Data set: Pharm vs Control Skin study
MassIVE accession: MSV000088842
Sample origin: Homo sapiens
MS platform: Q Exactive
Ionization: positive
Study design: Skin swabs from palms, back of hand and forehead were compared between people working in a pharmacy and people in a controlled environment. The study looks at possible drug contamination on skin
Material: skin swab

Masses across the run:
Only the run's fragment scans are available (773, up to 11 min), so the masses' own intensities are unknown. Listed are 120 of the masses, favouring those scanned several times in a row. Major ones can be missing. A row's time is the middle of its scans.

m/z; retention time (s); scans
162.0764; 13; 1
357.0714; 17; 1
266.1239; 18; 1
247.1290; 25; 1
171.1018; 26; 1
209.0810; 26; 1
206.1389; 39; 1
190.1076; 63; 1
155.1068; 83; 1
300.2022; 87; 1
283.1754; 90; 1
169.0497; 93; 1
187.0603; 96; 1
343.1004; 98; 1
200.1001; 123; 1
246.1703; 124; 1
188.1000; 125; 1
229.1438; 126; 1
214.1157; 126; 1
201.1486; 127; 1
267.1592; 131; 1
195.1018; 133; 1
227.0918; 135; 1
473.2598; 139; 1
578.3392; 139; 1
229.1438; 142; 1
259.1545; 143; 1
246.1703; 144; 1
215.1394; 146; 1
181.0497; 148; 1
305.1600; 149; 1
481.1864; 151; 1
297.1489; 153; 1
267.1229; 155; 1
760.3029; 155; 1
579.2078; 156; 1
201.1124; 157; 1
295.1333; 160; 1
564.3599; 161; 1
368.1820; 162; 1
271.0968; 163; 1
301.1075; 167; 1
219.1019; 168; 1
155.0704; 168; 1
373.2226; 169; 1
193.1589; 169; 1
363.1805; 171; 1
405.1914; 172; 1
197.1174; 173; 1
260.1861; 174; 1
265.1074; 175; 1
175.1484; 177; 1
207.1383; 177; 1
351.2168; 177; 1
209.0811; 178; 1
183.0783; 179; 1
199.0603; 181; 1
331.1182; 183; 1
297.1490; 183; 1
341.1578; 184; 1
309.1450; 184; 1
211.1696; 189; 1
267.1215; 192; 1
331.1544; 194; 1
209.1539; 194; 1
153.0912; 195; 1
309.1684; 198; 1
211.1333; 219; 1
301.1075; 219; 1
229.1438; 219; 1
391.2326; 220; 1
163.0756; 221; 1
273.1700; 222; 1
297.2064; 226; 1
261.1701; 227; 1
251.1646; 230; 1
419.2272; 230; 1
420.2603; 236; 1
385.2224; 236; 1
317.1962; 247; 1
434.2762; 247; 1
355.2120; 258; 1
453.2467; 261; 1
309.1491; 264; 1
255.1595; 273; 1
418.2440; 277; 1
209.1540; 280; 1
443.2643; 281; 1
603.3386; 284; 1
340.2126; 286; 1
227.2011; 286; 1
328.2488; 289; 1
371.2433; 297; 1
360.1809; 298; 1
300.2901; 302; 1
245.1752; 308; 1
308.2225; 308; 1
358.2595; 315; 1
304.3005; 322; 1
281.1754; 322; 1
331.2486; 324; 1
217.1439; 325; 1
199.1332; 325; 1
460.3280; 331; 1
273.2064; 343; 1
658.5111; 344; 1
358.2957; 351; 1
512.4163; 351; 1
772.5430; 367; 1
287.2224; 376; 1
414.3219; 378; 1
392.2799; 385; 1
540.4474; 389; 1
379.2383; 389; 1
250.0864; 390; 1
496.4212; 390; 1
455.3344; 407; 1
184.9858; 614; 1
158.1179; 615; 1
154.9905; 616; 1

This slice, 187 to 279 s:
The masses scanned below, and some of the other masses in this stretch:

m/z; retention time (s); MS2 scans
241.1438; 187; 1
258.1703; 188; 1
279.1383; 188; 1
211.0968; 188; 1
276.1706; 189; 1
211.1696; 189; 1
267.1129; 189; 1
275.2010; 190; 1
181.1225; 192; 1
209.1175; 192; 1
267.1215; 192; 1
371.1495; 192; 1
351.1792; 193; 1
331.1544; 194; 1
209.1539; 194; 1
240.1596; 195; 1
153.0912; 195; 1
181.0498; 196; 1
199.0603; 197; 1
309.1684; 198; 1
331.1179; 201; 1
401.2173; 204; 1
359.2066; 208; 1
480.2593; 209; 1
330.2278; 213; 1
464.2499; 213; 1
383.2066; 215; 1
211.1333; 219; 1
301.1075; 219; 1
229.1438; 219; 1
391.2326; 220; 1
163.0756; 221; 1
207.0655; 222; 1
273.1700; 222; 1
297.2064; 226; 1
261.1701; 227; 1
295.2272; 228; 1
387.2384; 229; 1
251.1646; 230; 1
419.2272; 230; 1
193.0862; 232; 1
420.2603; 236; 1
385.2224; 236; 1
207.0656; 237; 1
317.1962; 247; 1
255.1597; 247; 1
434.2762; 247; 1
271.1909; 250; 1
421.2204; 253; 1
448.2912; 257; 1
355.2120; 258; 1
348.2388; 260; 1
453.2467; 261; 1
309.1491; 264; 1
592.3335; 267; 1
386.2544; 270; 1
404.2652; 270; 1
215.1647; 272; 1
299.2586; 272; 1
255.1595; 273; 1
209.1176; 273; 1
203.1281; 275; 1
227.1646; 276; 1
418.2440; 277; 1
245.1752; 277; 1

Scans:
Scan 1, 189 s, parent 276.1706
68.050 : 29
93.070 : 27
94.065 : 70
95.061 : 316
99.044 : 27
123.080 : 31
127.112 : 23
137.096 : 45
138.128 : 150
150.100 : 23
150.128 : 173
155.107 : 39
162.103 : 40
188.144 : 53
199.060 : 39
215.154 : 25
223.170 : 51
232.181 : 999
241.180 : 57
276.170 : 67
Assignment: Tentative composition C15H22N3O2+. (p = 0.89).
Assigned peaks: 94.065 C6H8N+; 95.061 C5H7N2+; 137.096 C9H13O+; 138.128 C9H16N+; 150.128 C10H16N+; 162.103 C9H12N3+; 188.144 C13H18N+ loss of C2H4N2O2; 232.181 C14H22N3+ loss of CO2; 276.170 C15H22N3O2+ precursor

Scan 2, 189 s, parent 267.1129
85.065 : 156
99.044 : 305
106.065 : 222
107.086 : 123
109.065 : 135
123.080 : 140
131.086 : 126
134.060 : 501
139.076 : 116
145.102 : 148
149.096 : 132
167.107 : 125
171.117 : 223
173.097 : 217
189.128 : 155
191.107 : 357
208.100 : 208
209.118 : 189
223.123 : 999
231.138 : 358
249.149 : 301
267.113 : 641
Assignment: Possibly a dimer of the ion at 134.060. Losses from the precursor: CO2 to 223.123. Small ions: 171.117 C13H15+, 149.096 C10H13O+, 145.102 C11H13+, 139.076 C8H11O2+, 131.086 C10H11+, 123.080 C8H11O+, 109.065 C7H9O+, 107.086 C8H11+, 106.065 C7H8N+, 99.044 C5H7O2+, 85.065 C5H9O+. Formula: undetermined. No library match.

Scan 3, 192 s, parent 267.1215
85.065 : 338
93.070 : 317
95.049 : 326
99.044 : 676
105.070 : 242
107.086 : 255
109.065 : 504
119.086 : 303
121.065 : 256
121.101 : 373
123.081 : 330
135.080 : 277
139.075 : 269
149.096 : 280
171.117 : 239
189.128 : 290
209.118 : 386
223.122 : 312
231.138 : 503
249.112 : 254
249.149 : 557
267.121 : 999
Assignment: Ion C12H20NaO5+, likely [M+Na]+ of C12H20O5; structure open. (p = 0.85).
Assigned peaks: 85.065 C5H9O+; 93.070 C7H9+; 95.049 C6H7O+; 99.044 C5H7O2+; 105.070 C8H9+; 107.086 C8H11+; 109.065 C7H9O+; 119.086 C9H11+; 121.065 C8H9O+; 121.101 C9H13+; 123.081 C8H11O+; 135.080 C9H11O+; 139.075 C8H11O2+; 149.096 C10H13O+; 209.118 C12H17O3+; 267.121 C12H20NaO5+ precursor

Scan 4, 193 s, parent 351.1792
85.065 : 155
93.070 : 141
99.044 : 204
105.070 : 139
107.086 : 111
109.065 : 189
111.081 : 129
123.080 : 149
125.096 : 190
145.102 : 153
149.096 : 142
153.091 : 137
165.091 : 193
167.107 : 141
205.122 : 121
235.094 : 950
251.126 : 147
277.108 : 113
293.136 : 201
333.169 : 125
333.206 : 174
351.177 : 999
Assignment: Ion C17H28NaO6+, likely [M+Na]+ of C17H28O6; structure open. A better scan would help confirm this. (p = 0.80).
Assigned peaks: 85.065 C5H9O+; 93.070 C7H9+; 99.044 C5H7O2+; 105.070 C8H9+; 107.086 C8H11+; 109.065 C7H9O+; 111.081 C7H11O+; 123.080 C8H11O+; 125.096 C8H13O+; 145.102 C11H13+; 149.096 C10H13O+; 153.091 C9H13O2+; 165.091 C10H13O2+; 167.107 C10H15O2+; 205.122 C13H17O2+; 235.094 C11H16NaO4+; 251.126 C12H20NaO4+; 293.136 C14H22NaO5+ loss of C3H6O; 351.177 C17H28NaO6+ precursor

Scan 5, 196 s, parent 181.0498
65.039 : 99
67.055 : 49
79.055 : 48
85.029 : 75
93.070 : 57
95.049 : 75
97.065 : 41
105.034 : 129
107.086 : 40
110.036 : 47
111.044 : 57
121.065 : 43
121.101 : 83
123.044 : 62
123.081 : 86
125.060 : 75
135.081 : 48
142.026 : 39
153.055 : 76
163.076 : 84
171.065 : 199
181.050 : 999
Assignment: Composition C9H9O4+; not identified further. (p = 1.00).
Assigned peaks: 65.039 C5H5+; 67.055 C5H7+; 79.055 C6H7+; 85.029 C4H5O2+ loss of C5H4O2; 93.070 C7H9+ loss of C2O4; 95.049 C6H7O+ loss of C3H2O3; 97.065 C6H9O+ loss of C3O3; 105.034 C7H5O+ loss of C2H4O3; 110.036 C6H6O2+•; 111.044 C6H7O2+ loss of C3H2O2; 123.044 C7H7O2+ loss of C2H2O2; 125.060 C7H9O2+ loss of C2O2; 142.026 C6H6O4+•; 153.055 C8H9O3+ loss of CO; 181.050 C9H9O4+ precursor

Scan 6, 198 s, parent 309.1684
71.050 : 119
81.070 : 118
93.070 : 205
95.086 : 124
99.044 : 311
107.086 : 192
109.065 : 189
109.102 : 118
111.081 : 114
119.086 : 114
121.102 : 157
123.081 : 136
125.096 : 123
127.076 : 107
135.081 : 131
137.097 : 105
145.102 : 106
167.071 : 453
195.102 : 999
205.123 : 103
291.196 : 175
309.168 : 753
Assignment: Small ions: 167.071 C9H11O3+, 145.102 C11H13+, 137.097 C9H13O+, 135.081 C9H11O+, 127.076 C7H11O2+, 125.096 C8H13O+, 123.081 C8H11O+, 121.102 C9H13+, 119.086 C9H11+, 111.081 C7H11O+, 109.102 C8H13+, 109.065 C7H9O+, 107.086 C8H11+, 99.044 C5H7O2+, 95.086 C7H11+, 93.070 C7H9+, 81.070 C6H9+, 71.050 C4H7O+. Formula candidates: C15H26NaO5+, score 0.14. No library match.

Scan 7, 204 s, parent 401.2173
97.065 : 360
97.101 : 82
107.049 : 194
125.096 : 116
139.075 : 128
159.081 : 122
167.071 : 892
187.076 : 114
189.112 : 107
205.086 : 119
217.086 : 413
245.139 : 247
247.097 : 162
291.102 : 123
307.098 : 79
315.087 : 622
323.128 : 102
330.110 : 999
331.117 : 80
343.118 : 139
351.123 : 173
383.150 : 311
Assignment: Tentative composition C20H33O8+. The call may need more than this one scan. (p = 0.63).
Assigned peaks: 97.065 C6H9O+; 97.101 C7H13+; 107.049 C7H7O+; 125.096 C8H13O+; 139.075 C8H11O2+; 159.081 C11H11O+; 167.071 C9H11O3+; 187.076 C12H11O2+; 189.112 C9H17O4+; 205.086 C12H13O3+; 217.086 C13H13O3+; 245.139 C12H21O5+

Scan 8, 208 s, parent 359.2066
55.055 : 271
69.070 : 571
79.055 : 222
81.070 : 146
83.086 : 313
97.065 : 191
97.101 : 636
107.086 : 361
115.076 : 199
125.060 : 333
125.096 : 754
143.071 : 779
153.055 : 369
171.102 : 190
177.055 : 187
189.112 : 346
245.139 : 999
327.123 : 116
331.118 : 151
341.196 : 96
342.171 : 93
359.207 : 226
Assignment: Tentative composition C18H31O7+. A better scan would help confirm this. (p = 0.79).
Assigned peaks: 55.055 C4H7+; 69.070 C5H9+; 79.055 C6H7+; 81.070 C6H9+; 83.086 C6H11+; 97.065 C6H9O+; 97.101 C7H13+; 107.086 C8H11+; 115.076 C6H11O2+; 125.060 C7H9O2+; 125.096 C8H13O+; 143.071 C7H11O3+; 153.055 C8H9O3+; 171.102 C9H15O3+; 177.055 C10H9O3+; 189.112 C9H17O4+; 245.139 C12H21O5+; 341.196 C18H29O6+ loss of H2O; 359.207 C18H31O7+ precursor

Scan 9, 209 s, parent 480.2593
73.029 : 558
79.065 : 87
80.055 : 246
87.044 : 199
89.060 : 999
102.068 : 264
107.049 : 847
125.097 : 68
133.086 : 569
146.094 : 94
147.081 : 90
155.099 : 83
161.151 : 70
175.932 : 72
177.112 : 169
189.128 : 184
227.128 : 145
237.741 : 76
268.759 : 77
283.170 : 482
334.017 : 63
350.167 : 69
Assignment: Likely OCC1OC(OC(CCCCc2ccc(O)cc2)CCc2ccc(O)cc2)C(O)C(O)C1O or a close isomer (C25H34O8, [M+NH4]+). (p = 0.73).
Assigned peaks: 73.029 C3H5O2+; 87.044 C4H7O2+; 89.060 C4H9O2+; 107.049 C7H7O+; 125.097 C8H13O+; 133.086 C6H13O3+; 147.081 C10H11O+; 177.112 C8H17O4+; 189.128 C13H17O+; 227.128 C12H19O4+; 283.170 C19H23O2+

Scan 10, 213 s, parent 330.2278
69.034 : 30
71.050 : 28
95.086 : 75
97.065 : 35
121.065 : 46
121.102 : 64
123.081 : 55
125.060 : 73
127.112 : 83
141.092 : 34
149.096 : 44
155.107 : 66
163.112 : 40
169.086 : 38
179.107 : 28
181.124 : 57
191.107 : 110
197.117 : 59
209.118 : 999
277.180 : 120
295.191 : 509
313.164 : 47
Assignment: Ion C17H32NO5+, likely [M+NH4]+ of C17H28O5; structure open. Much of the strong signal is not assigned to this ion.

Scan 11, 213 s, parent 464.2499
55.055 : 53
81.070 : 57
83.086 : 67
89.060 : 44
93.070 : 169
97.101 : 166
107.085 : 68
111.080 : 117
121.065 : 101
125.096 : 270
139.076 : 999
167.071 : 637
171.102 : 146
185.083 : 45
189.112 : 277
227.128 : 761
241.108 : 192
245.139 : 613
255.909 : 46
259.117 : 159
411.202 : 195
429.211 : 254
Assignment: Tentative composition C21H38NO10+.
Assigned peaks: 55.055 C4H7+; 81.070 C6H9+; 83.086 C6H11+; 89.060 C4H9O2+; 93.070 C7H9+; 97.101 C7H13+; 107.085 C8H11+; 111.080 C7H11O+; 121.065 C8H9O+; 125.096 C8H13O+; 139.076 C8H11O2+; 167.071 C9H11O3+; 171.102 C9H15O3+; 189.112 C9H17O4+; 227.128 C12H19O4+; 241.108 C12H17O5+; 245.139 C12H21O5+; 411.202 C21H31O8+ loss of 2 H2O + NH3

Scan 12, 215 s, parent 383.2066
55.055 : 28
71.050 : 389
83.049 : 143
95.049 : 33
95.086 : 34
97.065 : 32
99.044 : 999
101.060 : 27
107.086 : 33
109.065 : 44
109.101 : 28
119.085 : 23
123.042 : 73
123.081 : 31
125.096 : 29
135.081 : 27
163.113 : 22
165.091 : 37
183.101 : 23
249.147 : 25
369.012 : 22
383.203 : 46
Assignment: Formula candidates: C20H31O7+, score 0.73. Top candidate: [M+H]+ of C20H30O7. Assuming C20H31O7+: peaks explained: 109.065 C7H9O+, 99.044 C5H7O2+, 83.049 C5H7O+, 71.050 C4H7O+. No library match. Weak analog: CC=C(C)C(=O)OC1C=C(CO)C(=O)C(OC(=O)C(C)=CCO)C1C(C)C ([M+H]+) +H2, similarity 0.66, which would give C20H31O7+.

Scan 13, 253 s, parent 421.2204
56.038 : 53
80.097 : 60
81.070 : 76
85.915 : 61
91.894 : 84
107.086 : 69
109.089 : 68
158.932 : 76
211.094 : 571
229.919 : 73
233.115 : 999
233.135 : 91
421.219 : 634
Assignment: Ion C21H34NaO7+, likely [M+Na]+ of C21H34O7; structure open. (p = 0.90).
Assigned peaks: 81.070 C6H9+; 107.086 C8H11+; 211.094 C9H16NaO4+; 233.115 C12H18NaO3+; 421.219 C21H34NaO7+ precursor

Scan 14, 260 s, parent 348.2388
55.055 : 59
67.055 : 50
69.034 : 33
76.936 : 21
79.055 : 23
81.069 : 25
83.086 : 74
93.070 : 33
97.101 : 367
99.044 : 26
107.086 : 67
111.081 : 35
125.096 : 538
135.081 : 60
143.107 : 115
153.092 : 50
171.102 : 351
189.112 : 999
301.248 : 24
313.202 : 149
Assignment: Ion C17H34NO6+, likely [M+NH4]+ of C17H30O6; structure open. (p = 0.98). Likely class: Fatty Acyls.
Assigned peaks: 55.055 C4H7+; 67.055 C5H7+; 83.086 C6H11+; 97.101 C7H13+; 107.086 C8H11+; 125.096 C8H13O+; 135.081 C9H11O+; 143.107 C8H15O2+; 153.092 C9H13O2+; 171.102 C9H15O3+; 189.112 C9H17O4+; 313.202 C17H29O5+ loss of H2O + NH3

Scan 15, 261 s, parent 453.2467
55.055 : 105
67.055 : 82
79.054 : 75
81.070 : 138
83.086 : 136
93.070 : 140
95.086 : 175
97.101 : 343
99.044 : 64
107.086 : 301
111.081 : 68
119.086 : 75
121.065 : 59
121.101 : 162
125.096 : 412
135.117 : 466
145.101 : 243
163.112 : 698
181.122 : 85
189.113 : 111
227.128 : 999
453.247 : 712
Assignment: Composition C22H38NaO8+; not identified further. This ion alone may not settle the call. (p = 0.97).
Assigned peaks: 55.055 C4H7+; 67.055 C5H7+; 79.054 C6H7+; 81.070 C6H9+; 83.086 C6H11+; 93.070 C7H9+; 95.086 C7H11+; 97.101 C7H13+; 99.044 C5H7O2+; 107.086 C8H11+; 111.081 C7H11O+; 119.086 C9H11+; 121.065 C8H9O+; 121.101 C9H13+; 125.096 C8H13O+; 135.117 C10H15+; 145.101 C11H13+; 163.112 C11H15O+; 181.122 C11H17O2+; 189.113 C9H17O4+; 227.128 C12H19O4+; 453.247 C22H38NaO8+ precursor

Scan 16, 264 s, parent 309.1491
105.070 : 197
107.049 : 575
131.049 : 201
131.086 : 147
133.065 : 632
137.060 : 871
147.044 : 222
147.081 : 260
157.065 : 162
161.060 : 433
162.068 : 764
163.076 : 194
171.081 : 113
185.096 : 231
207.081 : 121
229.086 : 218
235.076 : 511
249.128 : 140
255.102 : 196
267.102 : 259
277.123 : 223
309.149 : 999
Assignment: Composition C20H21O3+; not identified further. (p = 0.98).
Assigned peaks: 105.070 C8H9+; 107.049 C7H7O+; 131.049 C9H7O+; 131.086 C10H11+; 133.065 C9H9O+; 137.060 C8H9O2+; 147.044 C9H7O2+; 147.081 C10H11O+; 157.065 C11H9O+; 161.060 C10H9O2+; 162.068 C10H10O2+•; 163.076 C10H11O2+; 171.081 C12H11O+; 185.096 C13H13O+; 207.081 C15H11O+; 229.086 C14H13O3+ loss of C6H8; 235.076 C16H11O2+ loss of C4H10O; 249.128 C18H17O+ loss of C2H4O2; 255.102 C16H15O3+ loss of C4H6; 267.102 C17H15O3+ loss of C3H6; 277.123 C19H17O2+ loss of CH4O; 309.149 C20H21O3+ precursor

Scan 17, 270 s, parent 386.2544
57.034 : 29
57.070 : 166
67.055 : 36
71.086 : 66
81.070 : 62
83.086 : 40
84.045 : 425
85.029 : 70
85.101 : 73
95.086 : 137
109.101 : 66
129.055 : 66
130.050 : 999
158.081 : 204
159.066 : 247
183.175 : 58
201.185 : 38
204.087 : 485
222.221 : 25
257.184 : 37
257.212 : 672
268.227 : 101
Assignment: Composition C20H36NO6+; not identified further. (p = 0.99). Likely class: Carboxylic acids and derivatives.
Assigned peaks: 57.070 C4H9+; 71.086 C5H11+; 81.070 C6H9+; 83.086 C6H11+; 84.045 C4H6NO+; 85.029 C4H5O2+; 85.101 C6H13+; 95.086 C7H11+; 109.101 C8H13+; 129.055 C6H9O3+; 130.050 C5H8NO3+; 158.081 C7H12NO3+; 159.066 C7H11O4+; 183.175 C12H23O+; 204.087 C8H14NO5+; 257.212 C15H29O3+; 268.227 C16H30NO2+

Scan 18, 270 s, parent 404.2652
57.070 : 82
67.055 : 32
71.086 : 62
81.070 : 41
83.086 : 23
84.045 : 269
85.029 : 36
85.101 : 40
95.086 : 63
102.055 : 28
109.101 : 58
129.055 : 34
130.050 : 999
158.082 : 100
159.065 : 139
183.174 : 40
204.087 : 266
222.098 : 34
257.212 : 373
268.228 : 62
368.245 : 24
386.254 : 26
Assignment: Ion C20H38NO7+, likely [M+H]+ of C20H37NO7; structure open. (p = 0.99). Likely class: Carboxylic acids and derivatives.
Assigned peaks: 57.070 C4H9+; 71.086 C5H11+; 81.070 C6H9+; 84.045 C4H6NO+; 85.101 C6H13+; 95.086 C7H11+; 109.101 C8H13+; 130.050 C5H8NO3+; 158.082 C7H12NO3+; 159.065 C7H11O4+; 204.087 C8H14NO5+; 257.212 C15H29O3+; 268.228 C16H30NO2+

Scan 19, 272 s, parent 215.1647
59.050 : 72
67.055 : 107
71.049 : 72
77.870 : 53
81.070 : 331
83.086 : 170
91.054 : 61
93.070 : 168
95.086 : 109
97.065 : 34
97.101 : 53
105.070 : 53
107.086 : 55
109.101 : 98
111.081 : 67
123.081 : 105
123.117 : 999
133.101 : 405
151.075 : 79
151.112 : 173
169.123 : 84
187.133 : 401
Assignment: Ion C12H23O3+, likely [M+H]+ of C12H22O3; structure open. (p = 0.99). Likely class: Fatty Acyls.
Chance of each structure for C12H22O3 [M+H]+: ethyl 9-oxodecanoate, CCOC(=O)CCCCCCCC(C)=O 0.43; not listed 0.57
Assigned peaks: 59.050 C3H7O+; 67.055 C5H7+; 71.049 C4H7O+; 81.070 C6H9+; 83.086 C6H11+; 91.054 C7H7+; 93.070 C7H9+; 95.086 C7H11+; 97.101 C7H13+; 105.070 C8H9+; 107.086 C8H11+; 109.101 C8H13+; 111.081 C7H11O+; 123.117 C9H15+ loss of C3H8O3; 133.101 C10H13+; 151.112 C10H15O+; 169.123 C10H17O2+ loss of C2H6O; 187.133 C10H19O3+ loss of C2H4

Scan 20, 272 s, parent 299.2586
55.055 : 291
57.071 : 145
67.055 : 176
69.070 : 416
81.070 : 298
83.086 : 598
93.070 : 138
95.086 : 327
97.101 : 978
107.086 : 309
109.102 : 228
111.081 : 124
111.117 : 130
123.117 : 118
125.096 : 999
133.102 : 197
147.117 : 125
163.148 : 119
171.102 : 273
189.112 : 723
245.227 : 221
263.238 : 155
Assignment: Composition C18H35O3+; not identified further. (p = 1.00).
Assigned peaks: 55.055 C4H7+; 57.071 C4H9+; 67.055 C5H7+; 69.070 C5H9+; 81.070 C6H9+; 83.086 C6H11+; 93.070 C7H9+; 95.086 C7H11+; 97.101 C7H13+; 107.086 C8H11+; 109.102 C8H13+; 111.081 C7H11O+; 111.117 C8H15+; 123.117 C9H15+; 125.096 C8H13O+; 133.102 C10H13+; 147.117 C11H15+; 163.148 C12H19+; 171.102 C9H15O3+; 245.227 C18H29+ loss of 3 H2O; 263.238 C18H31O+ loss of 2 H2O

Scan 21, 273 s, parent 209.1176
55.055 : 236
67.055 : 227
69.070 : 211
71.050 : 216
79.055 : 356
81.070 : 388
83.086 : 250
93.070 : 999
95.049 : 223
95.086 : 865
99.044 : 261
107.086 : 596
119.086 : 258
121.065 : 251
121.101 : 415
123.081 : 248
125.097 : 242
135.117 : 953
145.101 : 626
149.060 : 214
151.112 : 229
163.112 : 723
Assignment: Composition C12H17O3+; not identified further. (p = 1.00).
Assigned peaks: 55.055 C4H7+; 67.055 C5H7+; 69.070 C5H9+; 71.050 C4H7O+; 79.055 C6H7+; 81.070 C6H9+; 83.086 C6H11+; 93.070 C7H9+; 95.049 C6H7O+; 95.086 C7H11+; 99.044 C5H7O2+; 107.086 C8H11+; 119.086 C9H11+ loss of C3H6O3; 121.065 C8H9O+ loss of C4H8O2; 121.101 C9H13+ loss of C3H4O3; 123.081 C8H11O+ loss of C4H6O2; 125.097 C8H13O+ loss of C4H4O2; 135.117 C10H15+ loss of C2H2O3; 145.101 C11H13+ loss of CH2O2 + H2O; 149.060 C9H9O2+ loss of C3H8O; 151.112 C10H15O+ loss of C2H2O2; 163.112 C11H15O+ loss of CH2O2

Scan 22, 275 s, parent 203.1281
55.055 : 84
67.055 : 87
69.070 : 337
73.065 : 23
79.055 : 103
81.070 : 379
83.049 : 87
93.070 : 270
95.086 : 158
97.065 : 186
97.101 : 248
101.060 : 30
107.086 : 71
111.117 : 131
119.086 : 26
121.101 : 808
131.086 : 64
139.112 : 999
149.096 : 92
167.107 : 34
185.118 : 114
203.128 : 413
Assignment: C10H18O4, seen as [M+H]+. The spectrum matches Sebacic acid, O=C(O)CCCCCCCCC(=O)O (MSI level 2). Lipid shorthand: FA 10:1;O2.
Assigned peaks: 55.055 C4H7+; 67.055 C5H7+; 69.070 C5H9+; 79.055 C6H7+; 81.070 C6H9+; 83.049 C5H7O+; 93.070 C7H9+; 95.086 C7H11+; 97.065 C6H9O+; 97.101 C7H13+; 107.086 C8H11+; 111.117 C8H15+ loss of C2H4O4; 121.101 C9H13+; 131.086 C10H11+; 139.112 C9H15O+ loss of CH2O2 + H2O; 149.096 C10H13O+ loss of 3 H2O; 203.128 C10H19O4+ precursor

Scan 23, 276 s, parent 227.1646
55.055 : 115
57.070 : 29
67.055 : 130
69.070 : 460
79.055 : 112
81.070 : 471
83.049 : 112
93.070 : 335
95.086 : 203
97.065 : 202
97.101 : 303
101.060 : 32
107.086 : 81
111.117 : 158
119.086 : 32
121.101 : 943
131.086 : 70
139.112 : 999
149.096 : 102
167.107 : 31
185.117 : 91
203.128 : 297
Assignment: Composition C13H23O3+; not identified further. (p = 1.00).
Assigned peaks: 55.055 C4H7+; 67.055 C5H7+; 69.070 C5H9+; 79.055 C6H7+; 81.070 C6H9+; 83.049 C5H7O+; 93.070 C7H9+; 95.086 C7H11+; 97.065 C6H9O+; 97.101 C7H13+; 107.086 C8H11+; 111.117 C8H15+; 121.101 C9H13+; 131.086 C10H11+; 139.112 C9H15O+ loss of C4H8O2; 149.096 C10H13O+; 185.117 C10H17O3+ loss of C3H6

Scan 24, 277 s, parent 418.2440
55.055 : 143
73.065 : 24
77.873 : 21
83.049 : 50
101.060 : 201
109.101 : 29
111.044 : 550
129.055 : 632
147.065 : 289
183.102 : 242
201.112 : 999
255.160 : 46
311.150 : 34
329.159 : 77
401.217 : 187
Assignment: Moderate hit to (AA-BD)2 cylic, O=C1CCCCC(=O)OCCCCOC(=O)CCCCC(=O)OCCCCO1; C20H32O8 as [M+NH4]+. The formula is firmer than the structure.
Assigned peaks: 55.055 C4H7+; 83.049 C5H7O+; 101.060 C5H9O2+; 111.044 C6H7O2+; 129.055 C6H9O3+; 147.065 C6H11O4+; 183.102 C10H15O3+; 201.112 C10H17O4+; 255.160 C14H23O4+; 401.217 C20H33O8+ loss of NH3

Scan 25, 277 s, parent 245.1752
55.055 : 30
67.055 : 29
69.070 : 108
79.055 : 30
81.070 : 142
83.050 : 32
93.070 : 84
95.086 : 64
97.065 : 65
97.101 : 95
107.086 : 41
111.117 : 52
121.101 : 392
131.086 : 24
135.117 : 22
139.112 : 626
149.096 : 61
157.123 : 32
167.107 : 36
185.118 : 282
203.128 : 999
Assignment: Ion C13H25O4+, likely [M+H]+ of C13H24O4; structure open. (p = 0.99). Likely class: Fatty Acyls.
Assigned peaks: 69.070 C5H9+; 81.070 C6H9+; 93.070 C7H9+; 95.086 C7H11+; 97.065 C6H9O+; 97.101 C7H13+; 107.086 C8H11+; 111.117 C8H15+; 121.101 C9H13+; 139.112 C9H15O+; 149.096 C10H13O+; 185.118 C10H17O3+ loss of C3H8O; 203.128 C10H19O4+ loss of C3H6

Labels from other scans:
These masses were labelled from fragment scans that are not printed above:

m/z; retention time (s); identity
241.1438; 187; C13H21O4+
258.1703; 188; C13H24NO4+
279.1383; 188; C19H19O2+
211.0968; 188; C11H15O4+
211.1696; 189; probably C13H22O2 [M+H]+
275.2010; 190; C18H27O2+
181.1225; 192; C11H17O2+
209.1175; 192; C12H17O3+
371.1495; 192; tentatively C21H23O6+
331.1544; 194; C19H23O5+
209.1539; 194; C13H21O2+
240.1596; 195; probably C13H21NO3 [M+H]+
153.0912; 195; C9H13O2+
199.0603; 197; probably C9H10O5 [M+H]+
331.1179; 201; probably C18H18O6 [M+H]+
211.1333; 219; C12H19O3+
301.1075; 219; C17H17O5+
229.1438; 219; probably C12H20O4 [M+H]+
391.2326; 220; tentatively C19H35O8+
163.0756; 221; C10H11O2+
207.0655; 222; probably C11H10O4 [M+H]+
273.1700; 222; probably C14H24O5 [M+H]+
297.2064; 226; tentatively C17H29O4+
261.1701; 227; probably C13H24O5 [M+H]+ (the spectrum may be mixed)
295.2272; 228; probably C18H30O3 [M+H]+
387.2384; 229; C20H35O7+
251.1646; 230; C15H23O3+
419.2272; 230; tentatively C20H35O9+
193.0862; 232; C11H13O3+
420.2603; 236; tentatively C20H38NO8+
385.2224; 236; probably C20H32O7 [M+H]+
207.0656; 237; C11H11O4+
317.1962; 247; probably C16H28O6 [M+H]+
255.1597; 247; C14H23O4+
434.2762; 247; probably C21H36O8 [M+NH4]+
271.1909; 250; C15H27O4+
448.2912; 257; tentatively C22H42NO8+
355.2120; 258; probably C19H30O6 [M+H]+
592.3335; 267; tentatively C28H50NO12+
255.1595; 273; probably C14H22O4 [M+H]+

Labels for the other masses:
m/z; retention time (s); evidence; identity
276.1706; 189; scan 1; tentatively C15H22N3O2+
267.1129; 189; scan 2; unassigned
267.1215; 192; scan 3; probably C12H20O5 [M+Na]+
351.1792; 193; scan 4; probably C17H28O6 [M+Na]+
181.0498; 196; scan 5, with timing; probably [M+H-H2O]+ of the molecule that gives 199.0603 (C9H10O5)
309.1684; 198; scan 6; unassigned
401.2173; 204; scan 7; tentatively C20H33O8+
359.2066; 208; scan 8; tentatively C18H31O7+
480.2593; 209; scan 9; likely OCC1OC(OC(CCCCc2ccc(O)cc2)CCc2ccc(O)cc2)C(O)C(O)C1O or an isomer, C25H34O8 [M+NH4]+
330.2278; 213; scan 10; probably C17H28O5 [M+NH4]+ (the spectrum may be mixed)
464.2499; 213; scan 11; tentatively C21H38NO10+
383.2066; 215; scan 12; unassigned
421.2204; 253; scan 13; probably C21H34O7 [M+Na]+
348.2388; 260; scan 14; probably C17H30O6 [M+NH4]+
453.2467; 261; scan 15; probably C22H38NaO8+
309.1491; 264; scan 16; C20H21O3+
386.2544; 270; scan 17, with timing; probably [M+H-H2O]+ of the molecule that gives 404.2652 (C20H37NO7)
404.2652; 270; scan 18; probably C20H37NO7 [M+H]+
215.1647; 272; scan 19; probably C12H22O3 [M+H]+
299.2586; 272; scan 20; C18H35O3+
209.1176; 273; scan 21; C12H17O3+
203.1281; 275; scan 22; putatively Sebacic acid, C10H18O4 [M+H]+
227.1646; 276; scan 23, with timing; probably [M+H-H2O]+ of the molecule that gives 245.1752 (C13H24O4)
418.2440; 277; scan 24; tentatively (AA-BD)2 cylic or an isomer, C20H32O8 [M+NH4]+, usually a lab contaminant
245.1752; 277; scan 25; probably C13H24O4 [M+H]+

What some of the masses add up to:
- At 197 s, 2 masses probably come from one molecule, C9H10O5: 199.0603 [M+H]+ and 181.0498 [M+H-H2O]+.
- At 270 s, 2 masses probably come from one molecule, C20H37NO7: 404.2652 [M+H]+ and 386.2544 [M+H-H2O]+.
- At 277 s, 2 masses probably come from one molecule, C13H24O4: 245.1752 [M+H]+ and 227.1646 [M+H-H2O]+.